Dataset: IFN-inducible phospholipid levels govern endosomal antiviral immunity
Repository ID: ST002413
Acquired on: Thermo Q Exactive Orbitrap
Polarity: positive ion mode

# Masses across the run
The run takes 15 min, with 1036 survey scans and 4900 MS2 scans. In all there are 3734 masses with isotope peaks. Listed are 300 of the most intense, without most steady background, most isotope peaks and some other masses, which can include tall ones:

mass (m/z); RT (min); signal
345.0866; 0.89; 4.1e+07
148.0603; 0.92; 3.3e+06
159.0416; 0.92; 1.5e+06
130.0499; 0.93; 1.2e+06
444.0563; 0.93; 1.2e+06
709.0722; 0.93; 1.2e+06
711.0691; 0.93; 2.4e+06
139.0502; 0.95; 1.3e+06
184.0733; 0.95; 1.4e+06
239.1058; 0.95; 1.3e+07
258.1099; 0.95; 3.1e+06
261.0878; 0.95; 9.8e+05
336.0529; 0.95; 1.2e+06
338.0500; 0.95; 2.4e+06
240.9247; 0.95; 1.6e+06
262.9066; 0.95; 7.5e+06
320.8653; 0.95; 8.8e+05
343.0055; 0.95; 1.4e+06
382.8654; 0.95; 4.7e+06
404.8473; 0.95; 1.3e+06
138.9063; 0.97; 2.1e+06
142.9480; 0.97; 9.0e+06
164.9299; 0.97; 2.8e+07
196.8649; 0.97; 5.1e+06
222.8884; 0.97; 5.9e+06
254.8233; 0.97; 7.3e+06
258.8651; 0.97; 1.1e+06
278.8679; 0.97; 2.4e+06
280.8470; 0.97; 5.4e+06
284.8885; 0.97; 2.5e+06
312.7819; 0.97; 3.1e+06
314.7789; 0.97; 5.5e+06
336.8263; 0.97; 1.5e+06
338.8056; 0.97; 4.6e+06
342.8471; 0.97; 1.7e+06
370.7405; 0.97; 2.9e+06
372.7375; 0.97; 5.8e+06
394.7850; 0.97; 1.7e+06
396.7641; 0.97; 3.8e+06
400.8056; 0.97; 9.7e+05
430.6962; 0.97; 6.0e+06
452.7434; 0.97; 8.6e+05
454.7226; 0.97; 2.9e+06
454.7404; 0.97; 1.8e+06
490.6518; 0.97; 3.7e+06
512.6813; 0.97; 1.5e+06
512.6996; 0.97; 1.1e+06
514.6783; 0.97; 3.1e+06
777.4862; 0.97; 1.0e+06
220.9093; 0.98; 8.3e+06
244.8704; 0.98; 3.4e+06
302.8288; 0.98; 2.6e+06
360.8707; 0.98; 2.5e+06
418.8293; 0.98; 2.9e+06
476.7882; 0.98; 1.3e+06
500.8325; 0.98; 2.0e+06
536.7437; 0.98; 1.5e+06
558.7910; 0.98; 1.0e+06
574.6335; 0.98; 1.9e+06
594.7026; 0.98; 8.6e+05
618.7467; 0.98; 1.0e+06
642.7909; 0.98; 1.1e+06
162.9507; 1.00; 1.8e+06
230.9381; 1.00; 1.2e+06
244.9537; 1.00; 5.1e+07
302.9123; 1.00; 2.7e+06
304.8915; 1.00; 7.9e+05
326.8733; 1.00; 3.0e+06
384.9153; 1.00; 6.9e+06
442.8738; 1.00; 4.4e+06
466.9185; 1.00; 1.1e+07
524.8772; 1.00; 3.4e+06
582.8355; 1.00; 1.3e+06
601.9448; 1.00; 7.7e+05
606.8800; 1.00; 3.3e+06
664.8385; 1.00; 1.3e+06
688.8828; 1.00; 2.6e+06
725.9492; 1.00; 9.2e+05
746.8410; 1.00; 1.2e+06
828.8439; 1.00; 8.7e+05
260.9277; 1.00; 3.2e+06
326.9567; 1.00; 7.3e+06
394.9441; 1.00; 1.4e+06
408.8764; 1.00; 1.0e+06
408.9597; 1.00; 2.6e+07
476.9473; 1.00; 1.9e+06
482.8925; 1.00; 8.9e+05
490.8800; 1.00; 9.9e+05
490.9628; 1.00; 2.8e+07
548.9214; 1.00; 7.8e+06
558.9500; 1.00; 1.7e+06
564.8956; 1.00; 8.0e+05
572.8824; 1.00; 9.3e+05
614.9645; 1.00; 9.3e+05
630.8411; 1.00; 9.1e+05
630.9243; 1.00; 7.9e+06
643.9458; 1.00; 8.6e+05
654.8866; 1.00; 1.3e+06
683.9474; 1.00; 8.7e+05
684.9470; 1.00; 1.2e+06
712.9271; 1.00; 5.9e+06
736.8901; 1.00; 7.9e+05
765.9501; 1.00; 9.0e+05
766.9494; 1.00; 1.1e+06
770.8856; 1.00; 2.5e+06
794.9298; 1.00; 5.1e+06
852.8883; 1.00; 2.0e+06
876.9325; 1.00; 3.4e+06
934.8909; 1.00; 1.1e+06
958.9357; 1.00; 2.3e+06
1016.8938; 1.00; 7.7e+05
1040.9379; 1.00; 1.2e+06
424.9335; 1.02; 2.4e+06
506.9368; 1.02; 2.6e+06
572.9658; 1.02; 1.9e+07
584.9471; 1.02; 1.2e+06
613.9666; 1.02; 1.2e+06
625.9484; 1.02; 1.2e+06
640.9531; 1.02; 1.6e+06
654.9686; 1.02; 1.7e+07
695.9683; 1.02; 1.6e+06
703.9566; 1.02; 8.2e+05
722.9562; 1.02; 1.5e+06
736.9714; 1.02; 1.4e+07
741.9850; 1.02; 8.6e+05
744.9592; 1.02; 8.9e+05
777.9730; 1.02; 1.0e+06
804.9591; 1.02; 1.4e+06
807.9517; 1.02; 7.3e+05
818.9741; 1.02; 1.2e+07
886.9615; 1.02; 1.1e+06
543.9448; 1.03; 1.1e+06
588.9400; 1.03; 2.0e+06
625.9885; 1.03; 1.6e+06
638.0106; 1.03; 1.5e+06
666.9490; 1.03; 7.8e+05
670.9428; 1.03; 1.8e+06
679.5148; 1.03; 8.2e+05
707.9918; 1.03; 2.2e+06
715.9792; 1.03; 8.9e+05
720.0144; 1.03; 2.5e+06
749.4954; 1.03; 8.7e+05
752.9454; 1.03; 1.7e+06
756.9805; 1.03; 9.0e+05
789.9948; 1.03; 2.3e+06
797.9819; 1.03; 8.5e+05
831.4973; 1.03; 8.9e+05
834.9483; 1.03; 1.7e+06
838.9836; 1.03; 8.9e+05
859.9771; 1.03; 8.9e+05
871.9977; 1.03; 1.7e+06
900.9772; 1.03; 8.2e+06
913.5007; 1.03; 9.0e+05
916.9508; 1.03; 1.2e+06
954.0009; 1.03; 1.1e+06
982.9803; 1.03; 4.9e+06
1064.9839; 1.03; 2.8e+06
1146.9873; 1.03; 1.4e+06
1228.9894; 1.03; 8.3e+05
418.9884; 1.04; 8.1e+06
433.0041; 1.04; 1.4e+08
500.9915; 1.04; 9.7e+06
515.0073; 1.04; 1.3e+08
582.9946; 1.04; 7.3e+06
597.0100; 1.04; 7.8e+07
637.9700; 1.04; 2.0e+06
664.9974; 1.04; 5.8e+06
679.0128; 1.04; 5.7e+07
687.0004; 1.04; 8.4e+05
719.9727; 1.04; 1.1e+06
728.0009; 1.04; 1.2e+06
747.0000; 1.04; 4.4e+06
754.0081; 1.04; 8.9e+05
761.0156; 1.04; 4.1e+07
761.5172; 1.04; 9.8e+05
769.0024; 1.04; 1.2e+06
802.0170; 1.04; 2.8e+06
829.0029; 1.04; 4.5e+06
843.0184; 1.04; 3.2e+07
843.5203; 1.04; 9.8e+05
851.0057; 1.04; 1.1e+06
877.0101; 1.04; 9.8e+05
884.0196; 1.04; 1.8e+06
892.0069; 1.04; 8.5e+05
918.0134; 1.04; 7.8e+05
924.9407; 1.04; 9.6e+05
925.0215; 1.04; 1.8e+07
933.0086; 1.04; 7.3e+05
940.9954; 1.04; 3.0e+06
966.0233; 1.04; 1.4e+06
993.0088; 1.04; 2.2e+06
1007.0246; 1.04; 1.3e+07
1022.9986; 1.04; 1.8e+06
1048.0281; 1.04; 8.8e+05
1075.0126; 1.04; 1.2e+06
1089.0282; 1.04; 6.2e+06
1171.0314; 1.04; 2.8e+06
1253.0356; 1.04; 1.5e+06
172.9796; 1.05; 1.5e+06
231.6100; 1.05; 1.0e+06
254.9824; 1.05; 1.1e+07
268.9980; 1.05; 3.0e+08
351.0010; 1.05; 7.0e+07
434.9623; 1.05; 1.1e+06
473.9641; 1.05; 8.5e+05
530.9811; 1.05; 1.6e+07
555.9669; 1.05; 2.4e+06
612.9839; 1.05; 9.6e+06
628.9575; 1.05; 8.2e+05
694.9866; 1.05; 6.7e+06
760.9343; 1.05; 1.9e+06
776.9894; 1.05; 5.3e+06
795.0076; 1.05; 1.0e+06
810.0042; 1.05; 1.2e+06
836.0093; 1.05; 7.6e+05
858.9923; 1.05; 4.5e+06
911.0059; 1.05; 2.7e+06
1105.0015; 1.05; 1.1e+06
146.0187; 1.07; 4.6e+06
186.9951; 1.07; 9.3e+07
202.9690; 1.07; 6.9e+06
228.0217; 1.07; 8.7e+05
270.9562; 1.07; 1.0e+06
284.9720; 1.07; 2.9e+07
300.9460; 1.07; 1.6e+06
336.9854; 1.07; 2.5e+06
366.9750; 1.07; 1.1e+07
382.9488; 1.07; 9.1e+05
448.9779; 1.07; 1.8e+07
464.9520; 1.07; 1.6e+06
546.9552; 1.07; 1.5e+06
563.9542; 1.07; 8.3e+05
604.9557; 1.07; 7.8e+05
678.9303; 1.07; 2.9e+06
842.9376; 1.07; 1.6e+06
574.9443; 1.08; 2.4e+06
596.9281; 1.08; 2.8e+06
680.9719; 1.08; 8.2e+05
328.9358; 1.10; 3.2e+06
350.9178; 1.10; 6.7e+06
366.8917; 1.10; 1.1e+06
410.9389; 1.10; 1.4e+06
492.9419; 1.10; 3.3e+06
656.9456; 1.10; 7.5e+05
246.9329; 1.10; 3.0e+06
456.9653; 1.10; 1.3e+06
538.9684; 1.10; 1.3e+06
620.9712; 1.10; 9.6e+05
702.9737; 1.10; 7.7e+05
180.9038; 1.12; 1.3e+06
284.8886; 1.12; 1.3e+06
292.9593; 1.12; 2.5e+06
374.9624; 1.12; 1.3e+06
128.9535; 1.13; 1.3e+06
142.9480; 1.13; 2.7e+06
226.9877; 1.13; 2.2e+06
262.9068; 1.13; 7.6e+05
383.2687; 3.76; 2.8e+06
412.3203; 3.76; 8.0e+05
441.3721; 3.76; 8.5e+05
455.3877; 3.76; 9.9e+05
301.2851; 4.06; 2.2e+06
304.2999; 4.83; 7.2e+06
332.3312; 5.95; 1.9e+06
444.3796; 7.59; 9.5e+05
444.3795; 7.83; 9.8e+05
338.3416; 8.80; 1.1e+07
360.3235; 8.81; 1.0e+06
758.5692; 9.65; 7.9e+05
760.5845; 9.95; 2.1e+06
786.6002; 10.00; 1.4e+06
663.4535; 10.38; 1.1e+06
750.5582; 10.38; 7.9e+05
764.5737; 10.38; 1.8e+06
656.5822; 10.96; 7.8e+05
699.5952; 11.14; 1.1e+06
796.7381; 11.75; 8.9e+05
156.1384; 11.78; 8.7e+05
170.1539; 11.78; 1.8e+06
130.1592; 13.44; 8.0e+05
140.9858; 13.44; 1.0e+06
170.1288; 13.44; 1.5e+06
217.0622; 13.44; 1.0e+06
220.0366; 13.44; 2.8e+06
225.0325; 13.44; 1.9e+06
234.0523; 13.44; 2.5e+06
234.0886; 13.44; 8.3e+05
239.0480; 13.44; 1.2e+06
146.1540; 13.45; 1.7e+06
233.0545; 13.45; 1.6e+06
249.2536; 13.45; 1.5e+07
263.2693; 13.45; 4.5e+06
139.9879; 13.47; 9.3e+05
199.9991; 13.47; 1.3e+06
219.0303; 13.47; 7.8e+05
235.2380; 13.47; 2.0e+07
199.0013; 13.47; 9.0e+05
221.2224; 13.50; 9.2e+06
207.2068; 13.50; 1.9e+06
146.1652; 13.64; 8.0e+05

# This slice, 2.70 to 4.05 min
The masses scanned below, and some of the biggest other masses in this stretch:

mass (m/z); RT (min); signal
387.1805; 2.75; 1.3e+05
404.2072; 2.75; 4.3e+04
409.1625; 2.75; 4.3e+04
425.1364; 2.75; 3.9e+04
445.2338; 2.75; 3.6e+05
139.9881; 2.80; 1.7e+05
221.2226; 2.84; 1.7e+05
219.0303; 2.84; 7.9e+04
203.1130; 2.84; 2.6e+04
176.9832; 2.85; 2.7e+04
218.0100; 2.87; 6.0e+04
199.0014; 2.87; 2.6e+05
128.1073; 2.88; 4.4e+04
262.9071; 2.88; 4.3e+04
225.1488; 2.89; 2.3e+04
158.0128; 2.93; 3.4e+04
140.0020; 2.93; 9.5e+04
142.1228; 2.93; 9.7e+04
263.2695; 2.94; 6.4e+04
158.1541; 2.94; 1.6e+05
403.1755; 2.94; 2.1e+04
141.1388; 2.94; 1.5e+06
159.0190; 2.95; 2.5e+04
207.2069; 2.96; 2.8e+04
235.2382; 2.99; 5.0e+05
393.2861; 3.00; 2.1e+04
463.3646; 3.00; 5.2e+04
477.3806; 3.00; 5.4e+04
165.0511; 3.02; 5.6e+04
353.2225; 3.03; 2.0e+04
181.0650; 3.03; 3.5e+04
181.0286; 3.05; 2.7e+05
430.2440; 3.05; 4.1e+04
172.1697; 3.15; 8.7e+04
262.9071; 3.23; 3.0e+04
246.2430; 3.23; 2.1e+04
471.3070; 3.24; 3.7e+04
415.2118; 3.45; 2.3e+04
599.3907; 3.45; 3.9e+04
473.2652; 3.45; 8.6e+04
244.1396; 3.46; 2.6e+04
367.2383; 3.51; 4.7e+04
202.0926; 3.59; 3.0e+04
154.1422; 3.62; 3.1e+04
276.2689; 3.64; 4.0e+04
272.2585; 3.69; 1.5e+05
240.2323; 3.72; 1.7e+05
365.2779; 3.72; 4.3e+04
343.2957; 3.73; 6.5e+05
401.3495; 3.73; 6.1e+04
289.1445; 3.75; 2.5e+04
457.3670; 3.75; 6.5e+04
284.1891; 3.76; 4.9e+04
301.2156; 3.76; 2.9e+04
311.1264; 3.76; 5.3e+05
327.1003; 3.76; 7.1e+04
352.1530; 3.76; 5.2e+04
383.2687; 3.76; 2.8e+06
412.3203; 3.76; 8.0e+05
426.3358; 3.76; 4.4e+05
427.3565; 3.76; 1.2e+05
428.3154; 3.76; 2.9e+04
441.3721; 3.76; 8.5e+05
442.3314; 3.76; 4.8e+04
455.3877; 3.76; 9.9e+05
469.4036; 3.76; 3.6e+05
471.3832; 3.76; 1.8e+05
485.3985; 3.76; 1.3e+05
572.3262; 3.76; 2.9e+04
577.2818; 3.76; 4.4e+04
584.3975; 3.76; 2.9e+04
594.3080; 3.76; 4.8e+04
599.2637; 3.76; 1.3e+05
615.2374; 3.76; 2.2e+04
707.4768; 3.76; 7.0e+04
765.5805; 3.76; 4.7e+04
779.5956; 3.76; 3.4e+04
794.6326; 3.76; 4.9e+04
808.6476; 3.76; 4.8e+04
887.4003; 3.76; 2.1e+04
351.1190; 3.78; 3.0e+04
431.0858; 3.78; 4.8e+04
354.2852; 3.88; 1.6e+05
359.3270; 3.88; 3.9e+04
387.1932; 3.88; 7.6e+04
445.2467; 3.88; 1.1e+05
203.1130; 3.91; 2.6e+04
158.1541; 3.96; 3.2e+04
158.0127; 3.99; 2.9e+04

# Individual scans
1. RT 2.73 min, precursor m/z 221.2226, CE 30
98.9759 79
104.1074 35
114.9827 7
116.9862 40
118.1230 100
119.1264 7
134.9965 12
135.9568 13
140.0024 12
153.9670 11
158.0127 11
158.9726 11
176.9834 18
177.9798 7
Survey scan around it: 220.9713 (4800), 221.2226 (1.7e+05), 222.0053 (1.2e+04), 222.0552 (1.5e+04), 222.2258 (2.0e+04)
Fragments with one fitting formula: 118.1230 C6H16NO+, 104.1074 C5H14NO+.

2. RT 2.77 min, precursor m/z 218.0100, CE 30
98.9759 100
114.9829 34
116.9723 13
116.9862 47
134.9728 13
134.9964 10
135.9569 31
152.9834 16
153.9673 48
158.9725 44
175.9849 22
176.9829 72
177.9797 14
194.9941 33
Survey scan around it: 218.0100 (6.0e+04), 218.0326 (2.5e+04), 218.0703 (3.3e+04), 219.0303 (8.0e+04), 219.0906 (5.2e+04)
Reads as inorganic or metal-containing ion. (p = 0.80) The spectrum may be mixed.

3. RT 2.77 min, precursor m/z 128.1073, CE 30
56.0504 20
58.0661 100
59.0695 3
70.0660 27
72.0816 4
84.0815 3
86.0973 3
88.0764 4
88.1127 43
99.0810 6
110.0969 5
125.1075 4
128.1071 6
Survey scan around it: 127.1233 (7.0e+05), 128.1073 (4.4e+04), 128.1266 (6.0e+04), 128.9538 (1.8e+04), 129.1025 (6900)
Ion C7H14NO+, likely [M+H]+ of C7H13NO; structure open. (p = 0.86) The spectrum may be mixed.
Peaks:
  m/z 56.0504 C3H6N+ (C4H8O lost)
  m/z 58.0661 C3H8N+ (C4H6O lost)
  m/z 70.0660 C4H8N+ (C3H6O lost)
  m/z 72.0816 C4H10N+ (C3H4O lost)
  m/z 99.0810 C6H11O+ (CH3N lost)
  m/z 110.0969 C7H12N+ (H2O lost)
  m/z 128.1071 precursor

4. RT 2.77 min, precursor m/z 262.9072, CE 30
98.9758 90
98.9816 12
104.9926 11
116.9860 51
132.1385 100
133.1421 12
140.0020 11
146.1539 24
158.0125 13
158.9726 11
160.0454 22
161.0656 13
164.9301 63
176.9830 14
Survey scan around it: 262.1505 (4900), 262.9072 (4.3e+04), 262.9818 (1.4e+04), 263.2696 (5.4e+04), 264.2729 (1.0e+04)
Neutral losses: H3PO4 to 164.9301. The spectrum may be mixed.

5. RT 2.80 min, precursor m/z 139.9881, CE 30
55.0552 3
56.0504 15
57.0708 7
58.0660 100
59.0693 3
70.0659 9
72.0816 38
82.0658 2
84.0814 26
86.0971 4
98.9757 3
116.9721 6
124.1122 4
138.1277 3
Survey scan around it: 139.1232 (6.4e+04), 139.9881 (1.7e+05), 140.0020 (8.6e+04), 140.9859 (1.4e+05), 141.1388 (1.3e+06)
No confident match or formula.

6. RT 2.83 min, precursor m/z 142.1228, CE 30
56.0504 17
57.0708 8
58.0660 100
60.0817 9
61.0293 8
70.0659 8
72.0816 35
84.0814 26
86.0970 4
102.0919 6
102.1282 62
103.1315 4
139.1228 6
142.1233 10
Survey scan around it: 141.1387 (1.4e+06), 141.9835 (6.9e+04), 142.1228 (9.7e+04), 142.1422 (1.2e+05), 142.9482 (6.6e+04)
Ion C8H16NO+, likely [M+H]+ of C8H15NO; structure open. (p = 0.80) The spectrum may be mixed.
Peaks:
  m/z 56.0504 C3H6N+ (C5H10O lost)
  m/z 57.0708 C4H9+ (C4H7NO lost)
  m/z 58.0660 C3H8N+ (C5H8O lost)
  m/z 60.0817 C3H10N+ (C5H6O lost)
  m/z 70.0659 C4H8N+ (C4H8O lost)
  m/z 72.0816 C4H10N+ (C4H6O lost)
  m/z 84.0814 C5H10N+ (C3H6O lost)
  m/z 86.0970 C5H12N+ (C3H4O lost)
  m/z 102.0919 C5H12NO+ (C3H4 lost)
  m/z 142.1233 precursor

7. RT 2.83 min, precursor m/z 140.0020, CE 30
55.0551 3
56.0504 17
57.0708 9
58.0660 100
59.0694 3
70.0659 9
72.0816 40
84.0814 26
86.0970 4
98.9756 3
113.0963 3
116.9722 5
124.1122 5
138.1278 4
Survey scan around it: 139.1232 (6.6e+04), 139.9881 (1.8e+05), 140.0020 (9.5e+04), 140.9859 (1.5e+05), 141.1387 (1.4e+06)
Unknown. The spectrum may be mixed.

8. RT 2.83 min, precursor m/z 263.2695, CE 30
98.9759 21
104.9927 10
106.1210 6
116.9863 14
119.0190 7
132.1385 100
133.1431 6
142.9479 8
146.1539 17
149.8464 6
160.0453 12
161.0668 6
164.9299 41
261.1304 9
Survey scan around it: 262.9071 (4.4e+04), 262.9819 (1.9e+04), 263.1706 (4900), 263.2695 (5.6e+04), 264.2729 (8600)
Best ion formula, uncertain: C14H35N2O2+. (p = 0.64) The spectrum may be mixed.
Peaks:
  m/z 132.1385 C7H18NO+
  m/z 146.1539 C8H20NO+

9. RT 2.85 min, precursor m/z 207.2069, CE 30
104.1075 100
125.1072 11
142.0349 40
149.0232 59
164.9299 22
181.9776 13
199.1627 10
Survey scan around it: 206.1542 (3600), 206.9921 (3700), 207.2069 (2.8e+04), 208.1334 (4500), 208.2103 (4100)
Best ion formula, uncertain: C10H27N2O2+. Some main peaks are unassigned, so the spectrum may be mixed.

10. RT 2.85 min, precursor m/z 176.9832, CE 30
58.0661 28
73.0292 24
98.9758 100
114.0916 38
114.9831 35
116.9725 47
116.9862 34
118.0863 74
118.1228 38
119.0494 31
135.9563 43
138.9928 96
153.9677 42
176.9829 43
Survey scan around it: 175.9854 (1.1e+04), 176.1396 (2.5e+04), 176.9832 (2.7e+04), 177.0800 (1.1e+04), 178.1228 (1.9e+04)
Unknown. The spectrum may be mixed.

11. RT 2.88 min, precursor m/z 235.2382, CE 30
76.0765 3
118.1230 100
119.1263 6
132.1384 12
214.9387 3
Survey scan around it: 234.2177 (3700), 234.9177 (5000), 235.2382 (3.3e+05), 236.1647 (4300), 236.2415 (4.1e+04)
Best ion formula, uncertain: C12H31N2O2+. The call may need more than this one scan. (p = 0.67).
Peaks:
  m/z 118.1230 C6H16NO+
  m/z 132.1384 C7H18NO+

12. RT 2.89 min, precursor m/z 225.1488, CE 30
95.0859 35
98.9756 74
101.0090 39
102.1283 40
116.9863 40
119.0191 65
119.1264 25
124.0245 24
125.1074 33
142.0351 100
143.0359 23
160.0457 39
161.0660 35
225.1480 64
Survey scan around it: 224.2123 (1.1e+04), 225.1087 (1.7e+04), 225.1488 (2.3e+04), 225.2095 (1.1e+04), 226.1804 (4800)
Fragments with one fitting formula: 102.1283 C6H16N+, 95.0859 C7H11+. The spectrum may be mixed.

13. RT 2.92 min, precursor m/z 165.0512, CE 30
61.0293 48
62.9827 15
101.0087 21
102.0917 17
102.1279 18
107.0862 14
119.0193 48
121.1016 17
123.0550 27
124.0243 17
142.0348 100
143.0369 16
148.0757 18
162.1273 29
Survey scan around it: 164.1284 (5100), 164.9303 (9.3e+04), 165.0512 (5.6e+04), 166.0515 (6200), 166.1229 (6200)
Probably not a sample metabolite as such: magnesium adduct ion, MgC6H9N2O2+. This scan alone may not settle the call. (p = 0.92) The spectrum may be mixed.

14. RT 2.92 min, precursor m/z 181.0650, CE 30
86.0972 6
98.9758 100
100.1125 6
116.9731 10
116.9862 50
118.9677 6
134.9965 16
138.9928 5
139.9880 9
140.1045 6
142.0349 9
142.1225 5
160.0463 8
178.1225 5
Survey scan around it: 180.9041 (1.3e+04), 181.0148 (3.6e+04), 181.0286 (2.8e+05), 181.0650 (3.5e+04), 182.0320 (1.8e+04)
Fragments with one fitting formula: 86.0972 C5H12N+. The spectrum may be mixed.

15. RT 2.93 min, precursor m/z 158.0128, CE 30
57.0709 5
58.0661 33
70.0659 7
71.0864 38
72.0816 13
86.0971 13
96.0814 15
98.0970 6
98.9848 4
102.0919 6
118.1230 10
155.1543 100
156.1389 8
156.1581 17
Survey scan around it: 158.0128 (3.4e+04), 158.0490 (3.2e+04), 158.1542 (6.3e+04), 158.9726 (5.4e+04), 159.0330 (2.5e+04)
Unassigned. The spectrum may be mixed.

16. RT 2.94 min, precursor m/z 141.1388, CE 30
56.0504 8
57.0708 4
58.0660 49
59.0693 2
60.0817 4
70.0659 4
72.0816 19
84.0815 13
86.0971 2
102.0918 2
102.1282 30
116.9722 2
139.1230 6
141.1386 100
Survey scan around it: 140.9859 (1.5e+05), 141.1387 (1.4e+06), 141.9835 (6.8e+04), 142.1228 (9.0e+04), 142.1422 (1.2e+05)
Ion C8H17N2+, likely [M+H]+ of C8H16N2; structure open. (p = 0.72).
Peaks:
  m/z 56.0504 C3H6N+ (C5H11N lost)
  m/z 57.0708 C4H9+ (C4H8N2 lost)
  m/z 58.0660 C3H8N+ (C5H9N lost)
  m/z 60.0817 C3H10N+ (C5H7N lost)
  m/z 70.0659 C4H8N+ (C4H9N lost)
  m/z 72.0816 C4H10N+ (C4H7N lost)
  m/z 84.0815 C5H10N+ (C3H7N lost)
  m/z 86.0971 C5H12N+ (C3H5N lost)
  m/z 102.1282 C6H16N+ (C2HN lost)
  m/z 141.1386 precursor

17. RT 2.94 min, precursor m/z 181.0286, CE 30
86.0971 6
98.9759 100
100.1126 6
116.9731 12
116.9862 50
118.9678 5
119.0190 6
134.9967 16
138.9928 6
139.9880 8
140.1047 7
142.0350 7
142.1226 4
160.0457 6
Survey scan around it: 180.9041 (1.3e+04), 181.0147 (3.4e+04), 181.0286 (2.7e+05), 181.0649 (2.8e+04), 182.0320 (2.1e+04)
Probably not a sample metabolite as such: calcium adduct ion, CaC6H9N2O2+. (p = 0.68)

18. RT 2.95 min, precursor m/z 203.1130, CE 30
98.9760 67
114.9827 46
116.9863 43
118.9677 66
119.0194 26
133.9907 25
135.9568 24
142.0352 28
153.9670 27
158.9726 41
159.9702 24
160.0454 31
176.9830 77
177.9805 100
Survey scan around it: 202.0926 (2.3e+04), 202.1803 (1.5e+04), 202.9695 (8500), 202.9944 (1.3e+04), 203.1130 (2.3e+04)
Unknown. The spectrum may be mixed.

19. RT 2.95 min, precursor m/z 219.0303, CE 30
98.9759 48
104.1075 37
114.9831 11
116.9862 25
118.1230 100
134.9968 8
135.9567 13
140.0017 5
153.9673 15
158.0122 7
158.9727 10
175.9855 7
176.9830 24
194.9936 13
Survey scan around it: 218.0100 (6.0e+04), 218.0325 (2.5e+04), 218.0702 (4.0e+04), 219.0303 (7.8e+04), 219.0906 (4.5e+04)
Not annotated. The spectrum may be mixed.

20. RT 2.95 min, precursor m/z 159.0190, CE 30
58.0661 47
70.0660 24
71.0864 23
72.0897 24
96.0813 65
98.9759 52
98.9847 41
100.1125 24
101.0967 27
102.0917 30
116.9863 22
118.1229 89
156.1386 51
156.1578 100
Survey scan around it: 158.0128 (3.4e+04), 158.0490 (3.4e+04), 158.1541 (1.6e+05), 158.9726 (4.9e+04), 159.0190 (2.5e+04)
No confident match or formula. The spectrum may be mixed.

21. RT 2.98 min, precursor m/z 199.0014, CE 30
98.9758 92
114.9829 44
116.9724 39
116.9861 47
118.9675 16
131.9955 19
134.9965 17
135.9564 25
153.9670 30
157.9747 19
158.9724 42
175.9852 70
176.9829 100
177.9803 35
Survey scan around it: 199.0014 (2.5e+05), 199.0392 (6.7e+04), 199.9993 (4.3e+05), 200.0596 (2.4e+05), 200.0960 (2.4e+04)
Reads as inorganic or metal-containing ion. (p = 0.80)

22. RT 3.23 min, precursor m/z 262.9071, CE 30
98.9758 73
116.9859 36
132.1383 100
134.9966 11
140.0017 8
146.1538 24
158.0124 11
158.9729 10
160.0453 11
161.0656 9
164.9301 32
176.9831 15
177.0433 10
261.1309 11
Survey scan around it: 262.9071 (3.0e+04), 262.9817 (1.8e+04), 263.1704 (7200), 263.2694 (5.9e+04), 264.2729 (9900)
Neutral losses: H3PO4 to 164.9301. The spectrum may be mixed.

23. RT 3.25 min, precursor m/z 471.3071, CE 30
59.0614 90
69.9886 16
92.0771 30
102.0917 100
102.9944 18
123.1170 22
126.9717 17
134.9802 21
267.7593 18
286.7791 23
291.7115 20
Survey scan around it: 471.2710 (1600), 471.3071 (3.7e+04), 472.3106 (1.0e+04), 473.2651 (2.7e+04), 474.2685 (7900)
Fragments with one fitting formula: 123.1170 C9H15+, 102.0917 C5H12NO+.

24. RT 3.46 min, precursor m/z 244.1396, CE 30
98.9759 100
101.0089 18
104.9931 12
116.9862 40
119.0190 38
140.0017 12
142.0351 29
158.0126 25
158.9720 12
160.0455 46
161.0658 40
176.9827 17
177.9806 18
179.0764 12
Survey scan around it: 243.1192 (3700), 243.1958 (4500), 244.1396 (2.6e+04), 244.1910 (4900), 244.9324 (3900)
No confident match or formula.

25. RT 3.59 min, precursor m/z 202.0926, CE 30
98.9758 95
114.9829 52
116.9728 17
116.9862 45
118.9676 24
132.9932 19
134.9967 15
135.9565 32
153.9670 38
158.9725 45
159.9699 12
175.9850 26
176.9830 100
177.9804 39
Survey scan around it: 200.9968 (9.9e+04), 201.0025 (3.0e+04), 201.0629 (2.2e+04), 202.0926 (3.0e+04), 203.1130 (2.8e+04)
Unknown. The spectrum may be mixed.

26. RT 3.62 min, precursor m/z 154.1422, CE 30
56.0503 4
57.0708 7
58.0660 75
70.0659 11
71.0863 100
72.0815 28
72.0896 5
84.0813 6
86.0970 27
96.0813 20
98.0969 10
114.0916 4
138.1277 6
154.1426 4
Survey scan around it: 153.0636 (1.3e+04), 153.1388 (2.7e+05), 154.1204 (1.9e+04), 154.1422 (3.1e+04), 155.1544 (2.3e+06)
The ion is C9H17N2+. What was isolated is the M+1 isotope of that ion. (p = 0.96) The spectrum may be mixed.

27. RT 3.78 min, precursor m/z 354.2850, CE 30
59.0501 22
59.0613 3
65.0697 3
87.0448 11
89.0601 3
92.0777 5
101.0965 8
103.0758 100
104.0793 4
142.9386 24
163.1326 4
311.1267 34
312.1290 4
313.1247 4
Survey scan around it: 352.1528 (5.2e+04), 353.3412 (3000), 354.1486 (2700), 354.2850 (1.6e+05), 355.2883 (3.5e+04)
Ion C17H40NO6+, likely [M+NH4]+ of C17H36O6; structure open. This scan alone may not settle the call. (p = 0.88).
Peaks:
  m/z 59.0501 C3H7O+
  m/z 87.0448 C4H7O2+
  m/z 101.0965 C6H13O+
  m/z 103.0758 C5H11O2+
Possible structures for C17H36O6 [M+NH4]+ (probability):
  CCCCOCCOCCOCOCCOCCOCCCC, p=38%
  something else, p=62%

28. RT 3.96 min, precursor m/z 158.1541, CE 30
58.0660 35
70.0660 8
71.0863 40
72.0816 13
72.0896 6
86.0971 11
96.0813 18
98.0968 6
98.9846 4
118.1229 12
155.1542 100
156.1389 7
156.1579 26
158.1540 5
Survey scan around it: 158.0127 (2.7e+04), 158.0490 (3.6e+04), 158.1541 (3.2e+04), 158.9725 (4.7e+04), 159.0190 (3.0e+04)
Ion C9H20NO+, likely [M+H]+ of C9H19NO; structure open. (p = 0.76) The spectrum may be mixed.
Peaks:
  m/z 58.0660 C3H8N+
  m/z 70.0660 C4H8N+ (C5H12O lost)
  m/z 71.0863 C5H11+ (C4H9NO lost)
  m/z 72.0816 C4H10N+ (C5H10O lost)
  m/z 86.0971 C5H12N+ (C4H8O lost)
  m/z 96.0813 C6H10N+
  m/z 98.0968 C6H12N+ (C3H8O lost)
  m/z 118.1229 C6H16NO+ (C3H4 lost)
  m/z 158.1540 precursor

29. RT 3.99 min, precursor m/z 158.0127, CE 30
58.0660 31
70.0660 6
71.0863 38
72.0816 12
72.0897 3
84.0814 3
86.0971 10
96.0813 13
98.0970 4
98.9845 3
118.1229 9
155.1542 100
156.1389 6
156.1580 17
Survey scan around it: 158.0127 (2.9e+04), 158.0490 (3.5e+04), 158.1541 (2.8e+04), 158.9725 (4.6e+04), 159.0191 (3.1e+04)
Not annotated. The spectrum may be mixed.

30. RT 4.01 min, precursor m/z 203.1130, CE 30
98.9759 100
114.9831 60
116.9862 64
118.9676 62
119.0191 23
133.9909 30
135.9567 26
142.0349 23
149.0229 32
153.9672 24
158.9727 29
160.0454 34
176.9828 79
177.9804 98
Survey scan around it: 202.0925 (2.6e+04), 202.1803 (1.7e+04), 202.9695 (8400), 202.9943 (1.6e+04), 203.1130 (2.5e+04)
Not annotated. The spectrum may be mixed.

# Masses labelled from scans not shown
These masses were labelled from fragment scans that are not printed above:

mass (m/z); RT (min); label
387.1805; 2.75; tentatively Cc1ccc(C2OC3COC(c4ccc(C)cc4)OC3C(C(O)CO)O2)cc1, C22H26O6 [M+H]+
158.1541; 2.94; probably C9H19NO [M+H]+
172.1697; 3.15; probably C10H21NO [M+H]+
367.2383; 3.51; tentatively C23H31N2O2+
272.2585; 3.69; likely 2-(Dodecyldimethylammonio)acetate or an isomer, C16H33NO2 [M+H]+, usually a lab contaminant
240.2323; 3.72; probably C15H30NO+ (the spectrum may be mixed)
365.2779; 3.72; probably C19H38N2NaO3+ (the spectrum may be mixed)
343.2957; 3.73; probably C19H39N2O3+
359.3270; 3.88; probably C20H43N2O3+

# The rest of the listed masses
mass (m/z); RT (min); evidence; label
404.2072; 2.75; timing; probably [M+NH4]+ of the molecule that gives 387.1805 (C22H26O6)
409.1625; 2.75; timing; probably [M+Na]+ of the molecule that gives 387.1805 (C22H26O6)
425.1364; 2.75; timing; probably [M+K]+ of the molecule that gives 387.1805 (C22H26O6)
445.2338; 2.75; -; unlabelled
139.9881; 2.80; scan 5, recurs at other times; unlabelled (perhaps background, or a peak's tail)
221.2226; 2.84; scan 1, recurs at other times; unlabelled (perhaps background, or a peak's tail)
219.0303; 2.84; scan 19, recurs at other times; unlabelled (perhaps background, or a peak's tail)
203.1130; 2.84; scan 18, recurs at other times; unlabelled (perhaps background, or a peak's tail)
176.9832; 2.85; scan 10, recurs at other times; unlabelled (perhaps background, or a peak's tail)
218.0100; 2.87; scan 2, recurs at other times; probably an inorganic or metal-containing ion (perhaps background, or a peak's tail)
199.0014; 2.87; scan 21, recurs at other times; probably an inorganic or metal-containing ion (perhaps background, or a peak's tail)
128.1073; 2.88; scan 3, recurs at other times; probably C7H13NO [M+H]+ (the spectrum may be mixed) (perhaps background, or a peak's tail)
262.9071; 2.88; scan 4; unlabelled
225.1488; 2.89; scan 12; unlabelled
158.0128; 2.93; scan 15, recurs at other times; unlabelled (perhaps background, or a peak's tail)
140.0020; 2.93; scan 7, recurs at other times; unlabelled (perhaps background, or a peak's tail)
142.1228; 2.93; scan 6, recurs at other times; probably C8H15NO [M+H]+ (the spectrum may be mixed) (perhaps background, or a peak's tail)
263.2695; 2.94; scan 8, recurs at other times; tentatively C14H35N2O2+ (the spectrum may be mixed) (perhaps background, or a peak's tail)
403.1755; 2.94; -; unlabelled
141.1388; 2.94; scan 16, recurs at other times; probably C8H16N2 [M+H]+ (perhaps background, or a peak's tail)
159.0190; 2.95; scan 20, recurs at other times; unlabelled (perhaps background, or a peak's tail)
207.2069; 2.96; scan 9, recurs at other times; tentatively C10H27N2O2+ (the spectrum may be mixed) (perhaps background, or a peak's tail)
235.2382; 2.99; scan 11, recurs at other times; tentatively C12H31N2O2+ (perhaps background, or a peak's tail)
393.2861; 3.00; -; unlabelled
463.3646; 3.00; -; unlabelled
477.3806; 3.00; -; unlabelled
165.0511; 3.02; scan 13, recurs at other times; probably a magnesium adduct ion (perhaps background, or a peak's tail)
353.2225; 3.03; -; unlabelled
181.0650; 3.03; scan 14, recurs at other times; unlabelled (perhaps background, or a peak's tail)
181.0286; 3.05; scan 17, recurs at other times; probably a calcium adduct ion (perhaps background, or a peak's tail)
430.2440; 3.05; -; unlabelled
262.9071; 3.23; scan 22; unlabelled
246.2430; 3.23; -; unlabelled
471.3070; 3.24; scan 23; unlabelled
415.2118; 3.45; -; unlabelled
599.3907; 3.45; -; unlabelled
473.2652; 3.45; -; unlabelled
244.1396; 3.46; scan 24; unlabelled
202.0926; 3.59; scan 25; unlabelled
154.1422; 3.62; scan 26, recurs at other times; perhaps an isotope peak of C9H17N2+ (perhaps background, or a peak's tail)
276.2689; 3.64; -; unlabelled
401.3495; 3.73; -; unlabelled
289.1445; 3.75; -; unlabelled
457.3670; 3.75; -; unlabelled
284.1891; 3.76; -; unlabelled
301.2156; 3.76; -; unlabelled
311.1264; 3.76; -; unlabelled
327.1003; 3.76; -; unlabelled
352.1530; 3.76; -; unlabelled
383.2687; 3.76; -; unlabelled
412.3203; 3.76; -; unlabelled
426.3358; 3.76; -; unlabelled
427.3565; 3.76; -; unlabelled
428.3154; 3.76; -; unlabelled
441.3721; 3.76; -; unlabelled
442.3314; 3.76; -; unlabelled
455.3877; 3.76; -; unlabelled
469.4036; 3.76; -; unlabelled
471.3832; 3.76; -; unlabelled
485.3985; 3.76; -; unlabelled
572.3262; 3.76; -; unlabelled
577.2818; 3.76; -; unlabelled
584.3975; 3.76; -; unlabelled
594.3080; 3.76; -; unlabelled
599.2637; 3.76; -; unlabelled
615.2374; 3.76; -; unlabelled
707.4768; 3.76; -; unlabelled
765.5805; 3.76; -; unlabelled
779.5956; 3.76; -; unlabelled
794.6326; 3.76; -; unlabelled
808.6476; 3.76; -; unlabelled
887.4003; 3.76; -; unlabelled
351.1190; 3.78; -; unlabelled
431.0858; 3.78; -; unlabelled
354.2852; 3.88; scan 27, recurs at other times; probably C17H36O6 [M+NH4]+ (perhaps background, or a peak's tail)
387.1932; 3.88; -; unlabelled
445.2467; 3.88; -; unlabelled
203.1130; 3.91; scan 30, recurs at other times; unlabelled (perhaps background, or a peak's tail)
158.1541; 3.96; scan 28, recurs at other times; probably C9H19NO [M+H]+ (the spectrum may be mixed) (perhaps background, or a peak's tail)
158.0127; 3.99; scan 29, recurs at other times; unlabelled (perhaps background, or a peak's tail)

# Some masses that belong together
- At 2.75 min, 4 masses probably come from one molecule, tentatively Cc1ccc(C2OC3COC(c4ccc(C)cc4)OC3C(C(O)CO)O2)cc1 (C22H26O6): 387.1805 [M+H]+, 409.1625 [M+Na]+, 404.2072 [M+NH4]+ and 425.1364 [M+K]+.